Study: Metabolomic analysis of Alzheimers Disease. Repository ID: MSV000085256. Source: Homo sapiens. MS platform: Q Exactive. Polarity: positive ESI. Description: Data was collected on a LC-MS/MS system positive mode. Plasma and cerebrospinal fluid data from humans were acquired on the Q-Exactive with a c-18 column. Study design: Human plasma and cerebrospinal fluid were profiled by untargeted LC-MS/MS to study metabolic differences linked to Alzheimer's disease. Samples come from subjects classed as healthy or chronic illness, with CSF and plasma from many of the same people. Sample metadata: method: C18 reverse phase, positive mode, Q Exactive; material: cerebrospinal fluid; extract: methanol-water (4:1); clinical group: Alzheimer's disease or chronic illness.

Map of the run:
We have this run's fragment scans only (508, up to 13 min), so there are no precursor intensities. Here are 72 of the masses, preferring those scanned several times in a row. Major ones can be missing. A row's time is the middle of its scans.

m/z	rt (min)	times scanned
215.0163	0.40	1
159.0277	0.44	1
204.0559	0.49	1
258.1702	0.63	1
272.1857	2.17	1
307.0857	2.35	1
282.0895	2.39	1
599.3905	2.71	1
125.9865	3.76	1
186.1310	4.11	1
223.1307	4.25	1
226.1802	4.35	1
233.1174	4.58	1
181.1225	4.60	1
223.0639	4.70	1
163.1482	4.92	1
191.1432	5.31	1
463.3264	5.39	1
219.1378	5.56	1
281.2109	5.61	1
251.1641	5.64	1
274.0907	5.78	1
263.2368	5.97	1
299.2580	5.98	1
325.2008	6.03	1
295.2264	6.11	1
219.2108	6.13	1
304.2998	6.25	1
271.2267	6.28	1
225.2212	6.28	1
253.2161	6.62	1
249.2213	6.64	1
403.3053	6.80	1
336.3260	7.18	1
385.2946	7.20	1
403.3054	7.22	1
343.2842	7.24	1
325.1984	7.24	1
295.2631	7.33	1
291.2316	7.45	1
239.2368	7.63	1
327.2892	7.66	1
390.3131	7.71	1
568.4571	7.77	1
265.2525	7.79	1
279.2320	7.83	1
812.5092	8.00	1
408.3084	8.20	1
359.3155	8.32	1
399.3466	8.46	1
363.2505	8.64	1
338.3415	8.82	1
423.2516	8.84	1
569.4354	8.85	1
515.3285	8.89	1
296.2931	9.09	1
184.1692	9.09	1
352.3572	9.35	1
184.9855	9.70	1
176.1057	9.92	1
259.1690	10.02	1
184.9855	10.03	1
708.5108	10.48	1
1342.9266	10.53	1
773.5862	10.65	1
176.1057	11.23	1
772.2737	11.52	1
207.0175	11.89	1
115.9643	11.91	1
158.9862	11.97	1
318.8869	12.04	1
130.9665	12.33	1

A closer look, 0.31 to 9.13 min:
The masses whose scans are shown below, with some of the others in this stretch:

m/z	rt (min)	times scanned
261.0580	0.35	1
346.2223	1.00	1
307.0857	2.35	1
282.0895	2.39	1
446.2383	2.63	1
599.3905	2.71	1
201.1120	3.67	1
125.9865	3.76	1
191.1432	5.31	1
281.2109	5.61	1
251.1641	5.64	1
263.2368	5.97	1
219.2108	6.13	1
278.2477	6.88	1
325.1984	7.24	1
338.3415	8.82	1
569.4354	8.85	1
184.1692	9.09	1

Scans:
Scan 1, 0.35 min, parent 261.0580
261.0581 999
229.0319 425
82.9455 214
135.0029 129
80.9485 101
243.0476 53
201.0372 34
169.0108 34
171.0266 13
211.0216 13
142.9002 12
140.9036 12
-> Ion C8H14NaO8+, likely [M+Na]+ of C8H14O8; structure open.
Candidates for C8H14O8 [M+Na]+, with the chance of each:
  mucic acid dimethyl ester, COC(=O)C(O)C(O)C(O)C(O)C(=O)OC (15%)
  COC1(C(=O)O)OC(CO)C(O)C(O)C1O (9%)
  other (76%)
Annotated peaks:
  169.0108 C5H6NaO5+ (loss of C3H8O3)
  201.0372 C6H10NaO6+ (loss of C2H4O2)
  229.0319 C7H10NaO7+ (loss of CH4O)
  243.0476 C8H12NaO7+ (loss of H2O)
  261.0581 C8H14NaO8+ (precursor)

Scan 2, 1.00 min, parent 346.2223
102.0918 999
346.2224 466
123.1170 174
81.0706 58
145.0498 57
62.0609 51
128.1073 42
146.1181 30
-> Composition C17H32NO6+; not identified further.
Annotated peaks:
  62.0609 C2H8NO+
  81.0706 C6H9+
  102.0918 C5H12NO+
  123.1170 C9H15+
  128.1073 C7H14NO+
  145.0498 C6H9O4+
  346.2224 C17H32NO6+ (precursor)

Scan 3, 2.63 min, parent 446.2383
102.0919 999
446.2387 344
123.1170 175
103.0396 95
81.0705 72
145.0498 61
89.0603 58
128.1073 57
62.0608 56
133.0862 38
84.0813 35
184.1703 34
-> Precursor ion composition C21H36NO9+; no structure assigned.
Annotated peaks:
  81.0705 C6H9+
  89.0603 C4H9O2+
  103.0396 C4H7O3+
  123.1170 C9H15+
  145.0498 C6H9O4+
  446.2387 C21H36NO9+ (precursor)

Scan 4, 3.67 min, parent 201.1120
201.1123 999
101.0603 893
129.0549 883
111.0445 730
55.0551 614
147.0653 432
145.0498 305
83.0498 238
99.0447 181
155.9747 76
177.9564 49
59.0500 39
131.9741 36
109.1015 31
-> Composition C10H17O4+; not identified further.
Annotated peaks:
  55.0551 C4H7+
  59.0500 C3H7O+
  83.0498 C5H7O+
  99.0447 C5H7O2+
  101.0603 C5H9O2+
  111.0445 C6H7O2+ (loss of C4H10O2)
  129.0549 C6H9O3+ (loss of C4H8O)
  145.0498 C6H9O4+ (loss of C4H8)
  147.0653 C6H11O4+ (loss of C4H6)
  201.1123 C10H17O4+ (precursor)

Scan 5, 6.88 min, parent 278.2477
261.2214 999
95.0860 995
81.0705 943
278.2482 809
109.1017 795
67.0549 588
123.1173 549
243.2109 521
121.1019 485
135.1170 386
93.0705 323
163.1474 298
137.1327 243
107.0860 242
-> Composition C18H32NO+; not identified further.
Annotated peaks:
  67.0549 C5H7+
  81.0705 C6H9+
  93.0705 C7H9+
  95.0860 C7H11+
  107.0860 C8H11+
  109.1017 C8H13+
  121.1019 C9H13+
  123.1173 C9H15+
  135.1170 C10H15+
  137.1327 C10H17+
  243.2109 C18H27+ (loss of H2O + NH3)
  261.2214 C18H29O+ (loss of NH3)
  278.2482 C18H32NO+ (precursor)

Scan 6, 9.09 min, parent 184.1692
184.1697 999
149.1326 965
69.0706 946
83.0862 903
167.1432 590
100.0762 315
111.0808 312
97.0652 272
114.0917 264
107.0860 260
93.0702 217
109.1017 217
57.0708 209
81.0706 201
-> Composition C11H22NO+; not identified further.
Candidates for C11H23NO2 [M+H-H2O]+, with the chance of each:
  3-hydroxyundecanamide, CCCCCCCCC(O)CC(N)=O (23%)
  other (77%)
Annotated peaks:
  57.0708 C4H9+
  69.0706 C5H9+
  81.0706 C6H9+
  83.0862 C6H11+
  93.0702 C7H9+
  97.0652 C6H9O+ (loss of C5H13N)
  100.0762 C5H10NO+ (loss of C6H12)
  107.0860 C8H11+
  109.1017 C8H13+ (loss of C3H9NO)
  111.0808 C7H11O+ (loss of C4H11N)
  114.0917 C6H12NO+ (loss of C5H10)
  149.1326 C11H17+ (loss of H2O + NH3)
  167.1432 C11H19O+ (loss of NH3)
  184.1697 C11H22NO+ (precursor)

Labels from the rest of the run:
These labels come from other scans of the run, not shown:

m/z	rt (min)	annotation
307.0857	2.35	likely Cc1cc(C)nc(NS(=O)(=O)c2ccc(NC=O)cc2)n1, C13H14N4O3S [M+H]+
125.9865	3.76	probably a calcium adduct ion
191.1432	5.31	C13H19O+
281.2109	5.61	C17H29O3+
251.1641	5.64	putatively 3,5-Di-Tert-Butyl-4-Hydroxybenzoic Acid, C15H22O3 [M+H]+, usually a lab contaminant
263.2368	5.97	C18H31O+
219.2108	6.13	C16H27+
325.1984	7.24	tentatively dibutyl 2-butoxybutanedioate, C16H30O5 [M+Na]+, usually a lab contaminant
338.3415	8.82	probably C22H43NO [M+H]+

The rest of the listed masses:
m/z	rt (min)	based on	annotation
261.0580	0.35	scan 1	probably C8H14O8 [M+Na]+
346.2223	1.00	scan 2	C17H32NO6+
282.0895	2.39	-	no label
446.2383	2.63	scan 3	C21H36NO9+
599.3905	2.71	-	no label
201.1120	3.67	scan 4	C10H17O4+
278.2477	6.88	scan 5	C18H32NO+
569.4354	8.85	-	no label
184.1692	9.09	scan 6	C11H22NO+